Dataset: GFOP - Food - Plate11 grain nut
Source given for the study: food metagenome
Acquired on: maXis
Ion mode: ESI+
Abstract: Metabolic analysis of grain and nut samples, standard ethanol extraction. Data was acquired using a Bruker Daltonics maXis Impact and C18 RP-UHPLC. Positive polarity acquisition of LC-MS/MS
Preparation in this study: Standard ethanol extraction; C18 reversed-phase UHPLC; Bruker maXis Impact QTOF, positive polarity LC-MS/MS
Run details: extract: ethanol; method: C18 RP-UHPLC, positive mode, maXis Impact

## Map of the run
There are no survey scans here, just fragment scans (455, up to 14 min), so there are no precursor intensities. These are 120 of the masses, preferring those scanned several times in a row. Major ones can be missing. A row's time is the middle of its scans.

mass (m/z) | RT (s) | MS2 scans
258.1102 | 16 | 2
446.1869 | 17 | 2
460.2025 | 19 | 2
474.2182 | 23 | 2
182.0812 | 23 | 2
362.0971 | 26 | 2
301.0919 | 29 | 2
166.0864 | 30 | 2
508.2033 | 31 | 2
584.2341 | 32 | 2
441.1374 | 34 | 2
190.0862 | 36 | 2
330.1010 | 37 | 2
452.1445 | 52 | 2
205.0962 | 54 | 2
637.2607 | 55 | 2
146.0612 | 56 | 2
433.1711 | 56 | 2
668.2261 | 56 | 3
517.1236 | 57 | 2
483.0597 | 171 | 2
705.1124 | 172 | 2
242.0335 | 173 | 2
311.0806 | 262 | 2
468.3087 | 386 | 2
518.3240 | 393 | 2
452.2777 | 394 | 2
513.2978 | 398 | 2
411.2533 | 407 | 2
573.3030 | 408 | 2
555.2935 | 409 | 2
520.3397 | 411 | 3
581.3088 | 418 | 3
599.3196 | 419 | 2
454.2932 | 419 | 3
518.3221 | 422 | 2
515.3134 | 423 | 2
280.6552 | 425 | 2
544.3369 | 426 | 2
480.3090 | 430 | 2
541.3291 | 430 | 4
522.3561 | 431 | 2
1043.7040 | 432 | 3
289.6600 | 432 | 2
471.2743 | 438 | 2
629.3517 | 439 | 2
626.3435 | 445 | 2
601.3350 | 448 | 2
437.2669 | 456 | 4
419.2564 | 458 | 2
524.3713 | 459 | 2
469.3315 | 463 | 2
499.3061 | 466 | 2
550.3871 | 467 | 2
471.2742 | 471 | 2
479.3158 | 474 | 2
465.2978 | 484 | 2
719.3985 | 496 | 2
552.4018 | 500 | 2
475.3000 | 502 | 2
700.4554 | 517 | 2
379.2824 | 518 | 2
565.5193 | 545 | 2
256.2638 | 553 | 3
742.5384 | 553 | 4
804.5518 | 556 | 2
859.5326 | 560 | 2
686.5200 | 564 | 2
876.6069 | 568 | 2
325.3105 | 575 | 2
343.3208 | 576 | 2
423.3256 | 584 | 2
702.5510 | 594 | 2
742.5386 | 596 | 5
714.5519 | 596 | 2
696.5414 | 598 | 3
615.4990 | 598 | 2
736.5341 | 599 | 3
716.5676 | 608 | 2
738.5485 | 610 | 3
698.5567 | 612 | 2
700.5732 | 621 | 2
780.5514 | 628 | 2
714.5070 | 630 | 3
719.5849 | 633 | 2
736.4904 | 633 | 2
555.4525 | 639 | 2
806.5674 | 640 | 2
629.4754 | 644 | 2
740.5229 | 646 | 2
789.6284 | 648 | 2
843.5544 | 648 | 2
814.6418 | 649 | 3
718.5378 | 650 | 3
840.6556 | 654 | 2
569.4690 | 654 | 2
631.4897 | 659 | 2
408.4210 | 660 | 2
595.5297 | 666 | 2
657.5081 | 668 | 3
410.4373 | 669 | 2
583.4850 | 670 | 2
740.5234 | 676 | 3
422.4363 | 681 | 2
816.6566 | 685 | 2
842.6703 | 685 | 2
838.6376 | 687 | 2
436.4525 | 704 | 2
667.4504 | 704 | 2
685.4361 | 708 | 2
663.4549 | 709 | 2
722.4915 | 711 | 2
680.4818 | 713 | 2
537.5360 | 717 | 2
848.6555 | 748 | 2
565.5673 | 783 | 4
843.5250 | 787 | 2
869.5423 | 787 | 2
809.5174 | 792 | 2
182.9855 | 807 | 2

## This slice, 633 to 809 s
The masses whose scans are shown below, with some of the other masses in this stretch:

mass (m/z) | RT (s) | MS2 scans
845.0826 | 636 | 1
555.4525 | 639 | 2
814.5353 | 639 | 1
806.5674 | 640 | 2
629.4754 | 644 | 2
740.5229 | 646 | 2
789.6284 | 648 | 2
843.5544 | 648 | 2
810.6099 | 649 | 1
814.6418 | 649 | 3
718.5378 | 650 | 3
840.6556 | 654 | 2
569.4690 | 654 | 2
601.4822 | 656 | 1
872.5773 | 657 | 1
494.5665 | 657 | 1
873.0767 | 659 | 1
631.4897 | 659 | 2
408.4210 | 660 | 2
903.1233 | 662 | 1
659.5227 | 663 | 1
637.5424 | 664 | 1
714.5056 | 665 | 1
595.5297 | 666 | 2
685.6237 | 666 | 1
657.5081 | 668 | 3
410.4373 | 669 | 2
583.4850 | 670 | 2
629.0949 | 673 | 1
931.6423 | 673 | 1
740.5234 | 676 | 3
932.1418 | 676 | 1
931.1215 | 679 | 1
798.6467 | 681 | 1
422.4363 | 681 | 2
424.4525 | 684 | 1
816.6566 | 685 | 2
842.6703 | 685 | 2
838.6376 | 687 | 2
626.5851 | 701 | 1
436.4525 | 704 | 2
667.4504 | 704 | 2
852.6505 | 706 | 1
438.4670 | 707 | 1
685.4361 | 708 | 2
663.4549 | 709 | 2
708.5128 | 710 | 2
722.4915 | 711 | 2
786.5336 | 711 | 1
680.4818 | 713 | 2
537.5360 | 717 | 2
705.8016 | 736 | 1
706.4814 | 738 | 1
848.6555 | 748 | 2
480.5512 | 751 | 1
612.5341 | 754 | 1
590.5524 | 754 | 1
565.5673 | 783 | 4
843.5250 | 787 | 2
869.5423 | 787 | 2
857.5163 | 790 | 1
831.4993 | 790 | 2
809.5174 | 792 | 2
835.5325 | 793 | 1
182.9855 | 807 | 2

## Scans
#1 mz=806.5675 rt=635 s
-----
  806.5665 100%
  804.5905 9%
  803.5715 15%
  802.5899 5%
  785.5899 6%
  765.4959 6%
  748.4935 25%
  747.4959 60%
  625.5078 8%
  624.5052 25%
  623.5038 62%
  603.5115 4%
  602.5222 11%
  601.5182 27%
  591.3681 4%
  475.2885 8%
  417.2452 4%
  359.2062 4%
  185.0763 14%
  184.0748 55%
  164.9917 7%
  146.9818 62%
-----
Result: Probably PC 36:3, C44H82NO8P, as [M+Na]+.
Peak formulas, by exact mass:
  146.9818 C2H5NaO4P+
  601.5182 C37H70NaO4+
  747.4959 C41H73NaO8P+
  806.5665 C44H82NNaO8P+ precursor

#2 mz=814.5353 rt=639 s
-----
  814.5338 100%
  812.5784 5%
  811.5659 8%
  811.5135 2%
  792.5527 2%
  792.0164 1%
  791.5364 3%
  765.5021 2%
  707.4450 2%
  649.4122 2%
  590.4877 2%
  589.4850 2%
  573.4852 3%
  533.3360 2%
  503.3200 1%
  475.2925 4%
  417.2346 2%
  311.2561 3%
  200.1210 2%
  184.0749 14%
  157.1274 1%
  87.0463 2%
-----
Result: Composition C45H78NNaO8P+; not identified further. This ion alone may not settle the call.

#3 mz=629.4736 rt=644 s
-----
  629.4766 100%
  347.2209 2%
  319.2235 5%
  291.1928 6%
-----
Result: Best ion formula, uncertain: C37H66NaO6+.
Peak formulas, by exact mass:
  291.1928 C16H28NaO3+
  347.2209 C19H32NaO4+
  629.4766 C37H66NaO6+ precursor

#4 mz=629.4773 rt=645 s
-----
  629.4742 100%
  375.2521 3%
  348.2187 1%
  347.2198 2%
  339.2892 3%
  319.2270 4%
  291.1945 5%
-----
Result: Best ion formula, uncertain: C37H66NaO6+.
Peak formulas, by exact mass:
  291.1945 C16H28NaO3+
  319.2270 C20H31O3+
  339.2892 C21H39O3+
  347.2198 C19H32NaO4+
  375.2521 C21H36NaO4+
  629.4742 C37H66NaO6+ precursor

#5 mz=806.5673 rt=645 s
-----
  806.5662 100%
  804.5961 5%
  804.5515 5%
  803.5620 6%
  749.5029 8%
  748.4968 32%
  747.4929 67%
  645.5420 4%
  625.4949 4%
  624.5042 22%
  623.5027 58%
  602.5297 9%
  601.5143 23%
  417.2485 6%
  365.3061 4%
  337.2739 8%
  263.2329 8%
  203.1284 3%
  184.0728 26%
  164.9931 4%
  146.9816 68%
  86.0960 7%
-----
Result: Best ion formula, uncertain: C44H82NNaO8P+. Class: Glycerophospholipids.
Peak formulas, by exact mass:
  86.0960 C5H12N+
  146.9816 C2H5NaO4P+
  164.9931 C2H7NaO5P+
  203.1284 C10H19O4+
  337.2739 C21H37O3+
  365.3061 C23H41O3+
  747.4929 C41H73NaO8P+
  806.5662 C44H82NNaO8P+ precursor

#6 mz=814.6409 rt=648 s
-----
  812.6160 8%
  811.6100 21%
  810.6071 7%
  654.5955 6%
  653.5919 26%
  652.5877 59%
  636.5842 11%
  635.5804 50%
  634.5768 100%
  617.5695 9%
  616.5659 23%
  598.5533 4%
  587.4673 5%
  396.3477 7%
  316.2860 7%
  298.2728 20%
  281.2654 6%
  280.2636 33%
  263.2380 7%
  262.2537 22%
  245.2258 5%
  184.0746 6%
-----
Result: Tentatively the lipid HexCer 40:2;O4 (C46H87NO10, [M+H]+).
Peak formulas, by exact mass:
  262.2537 C18H32N+
  263.2380 C18H31O+
  280.2636 C18H34NO+
  316.2860 C18H38NO3+
  396.3477 C24H46NO3+
  616.5659 C40H74NO3+
  634.5768 C40H76NO4+
  652.5877 C40H78NO5+

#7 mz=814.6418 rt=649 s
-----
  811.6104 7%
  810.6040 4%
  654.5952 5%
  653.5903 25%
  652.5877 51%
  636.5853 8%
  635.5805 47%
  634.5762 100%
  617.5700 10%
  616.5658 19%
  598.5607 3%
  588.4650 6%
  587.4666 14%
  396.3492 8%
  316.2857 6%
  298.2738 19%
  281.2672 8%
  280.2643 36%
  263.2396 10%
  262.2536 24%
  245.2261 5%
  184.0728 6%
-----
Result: Tentatively the lipid HexCer 40:2;O4 (C46H87NO10, [M+H]+).
Peak formulas, by exact mass:
  245.2261 C18H29+
  262.2536 C18H32N+
  280.2643 C18H34NO+
  298.2738 C18H36NO2+
  316.2857 C18H38NO3+
  396.3492 C24H46NO3+
  634.5762 C40H76NO4+
  652.5877 C40H78NO5+

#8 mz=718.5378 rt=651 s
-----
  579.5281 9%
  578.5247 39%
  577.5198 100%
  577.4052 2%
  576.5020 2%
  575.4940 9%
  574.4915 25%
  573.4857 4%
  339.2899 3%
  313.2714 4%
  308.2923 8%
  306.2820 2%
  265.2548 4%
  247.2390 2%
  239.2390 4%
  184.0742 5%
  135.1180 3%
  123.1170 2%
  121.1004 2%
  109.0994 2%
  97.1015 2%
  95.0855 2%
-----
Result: Composition C39H77NO8P+; not identified further. Class: Glycerophospholipids. This scan alone may not settle the call.
Peak formulas, by exact mass:
  184.0742 C5H15NO4P+
  577.5198 C37H69O4+

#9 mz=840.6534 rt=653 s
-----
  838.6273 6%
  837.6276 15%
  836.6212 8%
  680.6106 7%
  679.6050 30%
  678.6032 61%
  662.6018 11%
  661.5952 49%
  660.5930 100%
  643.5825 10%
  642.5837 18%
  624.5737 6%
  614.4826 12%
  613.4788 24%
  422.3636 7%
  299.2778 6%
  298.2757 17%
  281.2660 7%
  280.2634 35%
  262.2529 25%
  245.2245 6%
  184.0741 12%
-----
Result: Probably HexCer 42:3;O4, C48H89NO10, as [M+H]+.
Peak formulas, by exact mass:
  262.2529 C18H32N+
  280.2634 C18H34NO+
  298.2757 C18H36NO2+
  422.3636 C26H48NO3+
  642.5837 C42H76NO3+
  643.5825 C46H75O+
  660.5930 C42H78NO4+
  662.6018 C46H78O2+•
  678.6032 C42H80NO5+

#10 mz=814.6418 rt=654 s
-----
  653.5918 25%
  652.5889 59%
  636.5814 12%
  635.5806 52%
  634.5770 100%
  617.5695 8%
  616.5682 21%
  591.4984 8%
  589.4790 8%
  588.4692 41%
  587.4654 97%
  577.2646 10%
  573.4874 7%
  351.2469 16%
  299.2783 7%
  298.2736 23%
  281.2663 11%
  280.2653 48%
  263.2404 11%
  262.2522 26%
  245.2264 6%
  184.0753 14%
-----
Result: Tentatively the lipid HexCer 40:2;O4 (C46H87NO10, [M+H]+).

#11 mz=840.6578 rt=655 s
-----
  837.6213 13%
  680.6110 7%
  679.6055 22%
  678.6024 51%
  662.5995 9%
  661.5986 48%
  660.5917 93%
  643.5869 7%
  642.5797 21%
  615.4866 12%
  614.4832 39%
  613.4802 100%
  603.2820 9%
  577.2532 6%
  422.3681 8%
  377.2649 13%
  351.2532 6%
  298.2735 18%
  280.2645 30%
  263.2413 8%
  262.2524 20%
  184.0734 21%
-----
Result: Composition C48H90NO10+; not identified further.
Peak formulas, by exact mass:
  280.2645 C18H34NO+
  351.2532 C21H35O4+
  643.5869 C39H79O6+
  661.5986 C39H81O7+
  678.6024 C42H80NO5+

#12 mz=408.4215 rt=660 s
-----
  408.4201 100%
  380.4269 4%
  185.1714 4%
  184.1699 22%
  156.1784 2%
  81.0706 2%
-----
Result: Best ion formula, uncertain: C27H54NO+. This scan alone may not settle the call.
Peak formulas, by exact mass:
  81.0706 C6H9+
  184.1699 C11H22NO+
  380.4269 C26H54N+
  408.4201 C27H54NO+ precursor

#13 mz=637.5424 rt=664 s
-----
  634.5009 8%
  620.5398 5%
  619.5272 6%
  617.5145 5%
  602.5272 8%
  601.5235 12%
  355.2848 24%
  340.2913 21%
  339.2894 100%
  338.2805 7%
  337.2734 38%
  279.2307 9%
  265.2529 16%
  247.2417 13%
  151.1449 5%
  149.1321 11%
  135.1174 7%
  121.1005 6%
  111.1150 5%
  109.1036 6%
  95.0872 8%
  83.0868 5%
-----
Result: Best ion formula, uncertain: C39H73O6+.
Peak formulas, by exact mass:
  121.1005 C9H13+
  135.1174 C10H15+
  149.1321 C11H17+
  247.2417 C18H31+
  265.2529 C18H33O+
  337.2734 C21H37O3+
  339.2894 C21H39O3+
  355.2848 C21H39O4+

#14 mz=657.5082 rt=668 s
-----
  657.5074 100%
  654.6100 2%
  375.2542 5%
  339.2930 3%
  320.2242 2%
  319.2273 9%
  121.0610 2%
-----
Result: Best ion formula, uncertain: C39H70NaO6+.
Peak formulas, by exact mass:
  319.2273 C20H31O3+
  375.2542 C23H35O4+
  657.5074 C39H70NaO6+ precursor

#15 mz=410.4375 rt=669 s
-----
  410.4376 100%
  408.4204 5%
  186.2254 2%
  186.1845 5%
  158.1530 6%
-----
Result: Best ion formula, uncertain: C27H56NO+. This scan alone may not settle the call.

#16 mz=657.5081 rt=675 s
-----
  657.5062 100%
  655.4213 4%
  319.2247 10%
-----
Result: Best ion formula, uncertain: C39H70NaO6+.
Peak formulas, by exact mass:
  319.2247 C18H32NaO3+
  657.5062 C39H70NaO6+ precursor

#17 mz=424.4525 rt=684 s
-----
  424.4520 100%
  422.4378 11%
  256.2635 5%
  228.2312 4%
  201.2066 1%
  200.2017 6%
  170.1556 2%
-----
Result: Best ion formula, uncertain: C28H58NO+. This scan alone may not settle the call.

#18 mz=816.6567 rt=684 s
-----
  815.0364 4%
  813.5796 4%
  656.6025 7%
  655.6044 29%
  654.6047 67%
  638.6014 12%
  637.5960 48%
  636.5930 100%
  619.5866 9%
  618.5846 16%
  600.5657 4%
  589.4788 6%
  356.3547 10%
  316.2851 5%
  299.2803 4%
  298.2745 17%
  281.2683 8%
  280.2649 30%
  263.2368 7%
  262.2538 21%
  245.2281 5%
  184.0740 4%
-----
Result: Tentatively the lipid HexCer 40:1;O4 (C46H89NO10, [M+H]+).
Peak formulas, by exact mass:
  262.2538 C18H32N+
  263.2368 C18H31O+
  280.2649 C18H34NO+
  298.2745 C18H36NO2+
  316.2851 C18H38NO3+
  618.5846 C40H76NO3+
  636.5930 C40H78NO4+
  654.6047 C40H80NO5+
  655.6044 C44H79O3+

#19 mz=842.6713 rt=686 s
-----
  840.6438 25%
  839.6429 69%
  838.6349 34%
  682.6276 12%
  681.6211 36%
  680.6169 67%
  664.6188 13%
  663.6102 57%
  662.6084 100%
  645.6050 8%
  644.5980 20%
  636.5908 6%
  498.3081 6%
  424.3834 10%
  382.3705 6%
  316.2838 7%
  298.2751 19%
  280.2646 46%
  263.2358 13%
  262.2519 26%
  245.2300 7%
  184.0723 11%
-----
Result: Tentatively the lipid HexCer 42:2;O4 (C48H91NO10, [M+H]+).
Peak formulas, by exact mass:
  280.2646 C18H34NO+
  298.2751 C18H36NO2+
  644.5980 C42H78NO3+
  645.6050 C39H81O6+
  662.6084 C42H80NO4+
  663.6102 C46H79O2+
  664.6188 C46H80O2+•
  681.6211 C46H81O3+
  682.6276 C46H82O3+•

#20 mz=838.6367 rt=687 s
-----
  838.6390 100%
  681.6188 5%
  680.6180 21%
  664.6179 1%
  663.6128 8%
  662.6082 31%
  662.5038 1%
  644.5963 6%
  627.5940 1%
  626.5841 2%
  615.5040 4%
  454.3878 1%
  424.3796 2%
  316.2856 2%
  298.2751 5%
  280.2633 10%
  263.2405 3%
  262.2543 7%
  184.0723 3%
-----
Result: Comes out with scan 18, and the two masses fit one molecule, C46H89NO10, as [M+H]+ there and [M+Na]+ here. Tentatively the lipid HexCer 40:1;O4 (C46H89NO10, [M+Na]+). This ion alone may not settle the call.
Peak formulas, by exact mass:
  262.2543 C18H32N+
  280.2633 C18H34NO+
  298.2751 C18H36NO2+
  316.2856 C18H38NO3+
  424.3796 C26H50NO3+
  626.5841 C40H77NNaO2+
  627.5940 C39H79O5+
  644.5963 C40H79NNaO3+
  662.6082 C40H81NNaO4+
  838.6390 C46H89NNaO10+ precursor

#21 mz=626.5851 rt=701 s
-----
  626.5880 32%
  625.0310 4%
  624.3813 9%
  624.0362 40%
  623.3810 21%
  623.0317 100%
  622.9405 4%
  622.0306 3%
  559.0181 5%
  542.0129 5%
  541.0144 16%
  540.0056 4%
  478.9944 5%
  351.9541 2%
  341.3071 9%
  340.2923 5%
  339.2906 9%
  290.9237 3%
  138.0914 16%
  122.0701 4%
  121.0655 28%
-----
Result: Low-mass fragments fit 138.0914 C8H12NO+, 121.0655 C8H9O+. No confident formula. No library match.

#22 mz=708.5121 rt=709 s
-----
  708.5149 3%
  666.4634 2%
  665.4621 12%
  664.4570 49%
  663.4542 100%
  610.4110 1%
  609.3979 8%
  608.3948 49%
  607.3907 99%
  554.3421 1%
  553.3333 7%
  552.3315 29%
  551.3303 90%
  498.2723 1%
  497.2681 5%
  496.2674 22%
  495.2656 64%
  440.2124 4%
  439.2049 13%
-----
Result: Mass differences fit C2H7N to 663.4542. Formula candidates: C44H71NO4P+, score 0.13. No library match.

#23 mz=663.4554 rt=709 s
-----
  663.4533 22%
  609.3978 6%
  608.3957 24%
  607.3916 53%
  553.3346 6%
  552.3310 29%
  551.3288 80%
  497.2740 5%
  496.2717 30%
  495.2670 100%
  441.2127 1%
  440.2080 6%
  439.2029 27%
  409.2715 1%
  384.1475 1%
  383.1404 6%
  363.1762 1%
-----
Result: C42H63O4P, seen as [M+H]+. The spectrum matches Tris(2,4-di-tert-butylphenyl)phosphate, CC(C)(C)c1ccc(OP(=O)(Oc2ccc(C(C)(C)C)cc2C(C)(C)C)Oc2ccc(C(C)(C)C)cc2C(C)(C)C)c(C(C)(C)C)c1 (MSI level 2). Belongs to Organic acids and derivatives / Organic phosphoric acids and derivatives.
Peak formulas, by exact mass:
  383.1404 C22H24O4P+
  439.2029 C26H32O4P+
  495.2670 C30H40O4P+
  551.3288 C34H48O4P+
  607.3916 C38H56O4P+
  663.4533 C42H64O4P+ precursor

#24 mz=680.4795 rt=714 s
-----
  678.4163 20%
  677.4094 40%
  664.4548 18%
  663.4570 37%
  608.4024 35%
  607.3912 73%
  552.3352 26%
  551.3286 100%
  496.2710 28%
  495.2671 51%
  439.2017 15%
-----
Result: Comes out with scan 23, and together they fit one molecule, C42H63O4P, as [M+H]+ there and [M+NH4]+ here. [M+NH4]+ of C42H63O4P, probably Tris(2,4-di-tert-butylphenyl)phosphate, CC(C)(C)c1ccc(OP(=O)(Oc2ccc(C(C)(C)C)cc2C(C)(C)C)Oc2ccc(C(C)(C)C)cc2C(C)(C)C)c(C(C)(C)C)c1. Class: Organic phosphoric acids and derivatives.
Peak formulas, by exact mass:
  495.2671 C30H40O4P+
  551.3286 C34H48O4P+
  607.3912 C38H56O4P+
  608.4024 C38H57O4P+•
  663.4570 C42H64O4P+
Possible structures for C42H63O4P [M+NH4]+ (probability):
  Tris(2,4-di-tert-butylphenyl)phosphate, CC(C)(C)c1ccc(OP(=O)(Oc2ccc(C(C)(C)C)cc2C(C)(C)C)Oc2ccc(C(C)(C)C)cc2C(C)(C)C)c(C(C)(C)C)c1, p=74%
  other, p=26%

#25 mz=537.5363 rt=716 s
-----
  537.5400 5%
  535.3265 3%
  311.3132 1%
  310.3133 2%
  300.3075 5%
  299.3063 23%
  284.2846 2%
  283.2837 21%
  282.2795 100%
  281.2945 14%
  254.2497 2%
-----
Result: Tentatively N-[2-(hexadecanoylamino)ethyl]hexadecanamide, CCCCCCCCCCCCCCCC(=O)NCCNC(=O)CCCCCCCCCCCCCCC or a related isomer (C34H68N2O2, [M+H]+). Class: Fatty Acyls.
Peak formulas, by exact mass:
  282.2795 C18H36NO+
  299.3063 C18H39N2O+
  537.5400 C34H69N2O2+ precursor

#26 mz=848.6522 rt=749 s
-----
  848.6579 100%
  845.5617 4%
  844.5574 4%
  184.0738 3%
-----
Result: Best ion formula, uncertain: C50H91NO7P+.

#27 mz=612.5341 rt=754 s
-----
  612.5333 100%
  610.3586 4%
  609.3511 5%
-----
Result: Composition C38H71NNaO3+; not identified further. This ion alone may not settle the call.

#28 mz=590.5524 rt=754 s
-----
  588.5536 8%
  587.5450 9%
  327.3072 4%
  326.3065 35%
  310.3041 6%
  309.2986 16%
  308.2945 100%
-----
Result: Tentatively 2-[(9Z)-octadecenoylamino]ethyl (9Z)-octadecenoate, CCCCCCCCC=CCCCCCCCC(=O)NCCOC(=O)CCCCCCCC=CCCCCCCCC or a related isomer (C38H71NO3, [M+H]+). Class: Fatty Acyls.
Peak formulas, by exact mass:
  308.2945 C20H38NO+
  326.3065 C20H40NO2+

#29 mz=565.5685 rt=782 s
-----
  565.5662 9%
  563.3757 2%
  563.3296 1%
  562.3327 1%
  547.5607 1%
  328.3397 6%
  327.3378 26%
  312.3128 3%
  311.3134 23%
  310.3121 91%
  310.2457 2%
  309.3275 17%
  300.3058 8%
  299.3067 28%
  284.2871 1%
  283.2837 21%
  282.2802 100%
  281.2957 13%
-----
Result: Likely N-[2-(hexadecanoylamino)ethyl]octadecanamide, CCCCCCCCCCCCCCCCCC(=O)NCCNC(=O)CCCCCCCCCCCCCCC or a close isomer (C36H72N2O2, [M+H]+). Class: Fatty Acyls.
Peak formulas, by exact mass:
  281.2957 C18H37N2+
  282.2802 C18H36NO+
  299.3067 C18H39N2O+
  309.3275 C20H41N2+
  310.3121 C20H40NO+
  327.3378 C20H43N2O+
  565.5662 C36H73N2O2+ precursor

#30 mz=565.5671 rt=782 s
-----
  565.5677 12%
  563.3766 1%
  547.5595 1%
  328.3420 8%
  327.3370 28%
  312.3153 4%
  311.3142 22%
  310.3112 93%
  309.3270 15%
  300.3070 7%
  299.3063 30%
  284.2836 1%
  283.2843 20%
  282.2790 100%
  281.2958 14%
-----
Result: Likely N-[2-(hexadecanoylamino)ethyl]octadecanamide, CCCCCCCCCCCCCCCCCC(=O)NCCNC(=O)CCCCCCCCCCCCCCC or a close isomer (C36H72N2O2, [M+H]+). Class: Fatty Acyls.
Peak formulas, by exact mass:
  281.2958 C18H37N2+
  282.2790 C18H36NO+
  299.3063 C18H39N2O+
  309.3270 C20H41N2+
  310.3112 C20H40NO+
  327.3370 C20H43N2O+
  565.5677 C36H73N2O2+ precursor

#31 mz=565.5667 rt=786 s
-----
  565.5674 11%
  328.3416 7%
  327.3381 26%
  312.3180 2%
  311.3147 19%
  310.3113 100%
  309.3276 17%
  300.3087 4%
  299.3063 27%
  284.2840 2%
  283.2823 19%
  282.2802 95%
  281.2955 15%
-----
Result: Likely N-[2-(hexadecanoylamino)ethyl]octadecanamide, CCCCCCCCCCCCCCCCCC(=O)NCCNC(=O)CCCCCCCCCCCCCCC or a close isomer (C36H72N2O2, [M+H]+). Class: Fatty Acyls.
Peak formulas, by exact mass:
  281.2955 C18H37N2+
  282.2802 C18H36NO+
  299.3063 C18H39N2O+
  309.3276 C20H41N2+
  310.3113 C20H40NO+
  327.3381 C20H43N2O+
  565.5674 C36H73N2O2+ precursor

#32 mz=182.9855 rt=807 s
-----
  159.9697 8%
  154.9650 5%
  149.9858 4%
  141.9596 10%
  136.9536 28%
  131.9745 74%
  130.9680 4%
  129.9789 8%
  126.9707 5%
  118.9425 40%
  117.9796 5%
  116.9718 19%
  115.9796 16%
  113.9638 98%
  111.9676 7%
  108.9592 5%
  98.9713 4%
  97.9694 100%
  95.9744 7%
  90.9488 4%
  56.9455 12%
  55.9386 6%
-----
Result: Likely inorganic or metal-containing ion.

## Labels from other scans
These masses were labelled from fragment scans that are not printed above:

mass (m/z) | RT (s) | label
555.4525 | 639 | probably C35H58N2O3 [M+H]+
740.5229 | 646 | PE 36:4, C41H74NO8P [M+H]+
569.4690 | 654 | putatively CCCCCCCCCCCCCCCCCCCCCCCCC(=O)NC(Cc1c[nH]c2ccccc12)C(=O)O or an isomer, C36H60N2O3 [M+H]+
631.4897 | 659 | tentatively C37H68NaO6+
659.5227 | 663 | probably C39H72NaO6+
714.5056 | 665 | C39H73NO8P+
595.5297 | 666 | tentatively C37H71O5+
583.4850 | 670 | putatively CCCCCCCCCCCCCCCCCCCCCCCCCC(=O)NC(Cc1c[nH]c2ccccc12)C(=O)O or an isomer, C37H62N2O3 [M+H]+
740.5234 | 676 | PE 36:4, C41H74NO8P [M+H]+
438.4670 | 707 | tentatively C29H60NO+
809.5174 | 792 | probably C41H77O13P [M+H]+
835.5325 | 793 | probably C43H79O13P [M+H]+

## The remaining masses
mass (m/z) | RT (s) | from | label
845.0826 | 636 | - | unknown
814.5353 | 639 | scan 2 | probably C45H78NNaO8P+
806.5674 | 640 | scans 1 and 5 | likely PC 36:3, C44H82NO8P [M+Na]+
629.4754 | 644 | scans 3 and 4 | tentatively C37H66NaO6+
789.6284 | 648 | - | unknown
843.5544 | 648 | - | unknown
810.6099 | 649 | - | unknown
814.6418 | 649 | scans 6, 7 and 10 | tentatively HexCer 40:2;O4, C46H87NO10 [M+H]+
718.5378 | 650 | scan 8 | probably C39H77NO8P+
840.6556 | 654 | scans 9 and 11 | likely HexCer 42:3;O4, C48H89NO10 [M+H]+
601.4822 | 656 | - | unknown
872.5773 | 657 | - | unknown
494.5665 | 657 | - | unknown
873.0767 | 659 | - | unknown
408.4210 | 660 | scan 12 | tentatively C27H54NO+
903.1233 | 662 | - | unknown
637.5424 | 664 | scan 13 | tentatively C39H73O6+
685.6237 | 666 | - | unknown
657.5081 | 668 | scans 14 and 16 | tentatively C39H70NaO6+
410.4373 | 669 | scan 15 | tentatively C27H56NO+
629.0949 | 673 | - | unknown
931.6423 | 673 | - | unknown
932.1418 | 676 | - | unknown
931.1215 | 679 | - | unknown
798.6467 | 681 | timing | probably [M+H-H2O]+ of the molecule that gives 816.6566 (tentatively HexCer 40:1;O4)
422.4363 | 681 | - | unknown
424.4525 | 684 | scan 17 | tentatively C28H58NO+
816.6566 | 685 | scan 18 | tentatively HexCer 40:1;O4, C46H89NO10 [M+H]+
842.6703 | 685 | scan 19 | tentatively HexCer 42:2;O4, C48H91NO10 [M+H]+
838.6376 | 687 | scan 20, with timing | probably [M+Na]+ of the molecule that gives 816.6566 (tentatively HexCer 40:1;O4)
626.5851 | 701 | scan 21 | unknown
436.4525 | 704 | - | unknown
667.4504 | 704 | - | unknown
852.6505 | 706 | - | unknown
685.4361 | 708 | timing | probably [M+Na]+ of the molecule that gives 663.4549 (putatively Tris(2,4-di-tert-butylphenyl)phosphate), usually a lab contaminant
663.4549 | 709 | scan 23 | putatively Tris(2,4-di-tert-butylphenyl)phosphate, C42H63O4P [M+H]+, usually a lab contaminant
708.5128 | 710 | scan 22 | unknown
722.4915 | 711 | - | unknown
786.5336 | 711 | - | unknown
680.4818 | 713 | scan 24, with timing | probably [M+NH4]+ of the molecule that gives 663.4549 (putatively Tris(2,4-di-tert-butylphenyl)phosphate), usually a lab contaminant
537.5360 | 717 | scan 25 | tentatively N-[2-(hexadecanoylamino)ethyl]hexadecanamide or an isomer, C34H68N2O2 [M+H]+, usually a lab contaminant
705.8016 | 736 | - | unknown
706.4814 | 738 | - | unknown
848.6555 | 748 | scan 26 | tentatively C50H91NO7P+
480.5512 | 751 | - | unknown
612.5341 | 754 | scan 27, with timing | probably [M+Na]+ of the molecule that gives 590.5524 (C38H71NO3)
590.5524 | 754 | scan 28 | tentatively 2-[(9Z)-octadecenoylamino]ethyl (9Z)-octadecenoate or an isomer, C38H71NO3 [M+H]+
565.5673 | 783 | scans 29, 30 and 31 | likely N-[2-(hexadecanoylamino)ethyl]octadecanamide or an isomer, C36H72N2O2 [M+H]+, usually a lab contaminant
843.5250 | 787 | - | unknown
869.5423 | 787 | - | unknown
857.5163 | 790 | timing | probably [M+Na]+ of the molecule that gives 835.5325 (C43H79O13P)
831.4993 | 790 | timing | probably [M+Na]+ of the molecule that gives 809.5174 (C41H77O13P)
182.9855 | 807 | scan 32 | probably an inorganic or metal-containing ion

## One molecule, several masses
- At 685 s, 3 masses probably come from one molecule, tentatively HexCer 40:1;O4 (C46H89NO10): 816.6566 [M+H]+, 838.6376 [M+Na]+ and 798.6467 [M+H-H2O]+.
- At 709 s, 3 masses probably come from one molecule, putatively Tris(2,4-di-tert-butylphenyl)phosphate (C42H63O4P), usually a lab contaminant: 663.4549 [M+H]+, 685.4361 [M+Na]+ and 680.4818 [M+NH4]+.
- At 754 s, 2 masses probably come from one molecule, tentatively 2-[(9Z)-octadecenoylamino]ethyl (9Z)-octadecenoate or an isomer (C38H71NO3): 590.5524 [M+H]+ and 612.5341 [M+Na]+.
- At 792 s, 2 masses probably come from one molecule, C41H77O13P: 809.5174 [M+H]+ and 831.4993 [M+Na]+.
- At 793 s, 2 masses probably come from one molecule, C43H79O13P: 835.5325 [M+H]+ and 857.5163 [M+Na]+.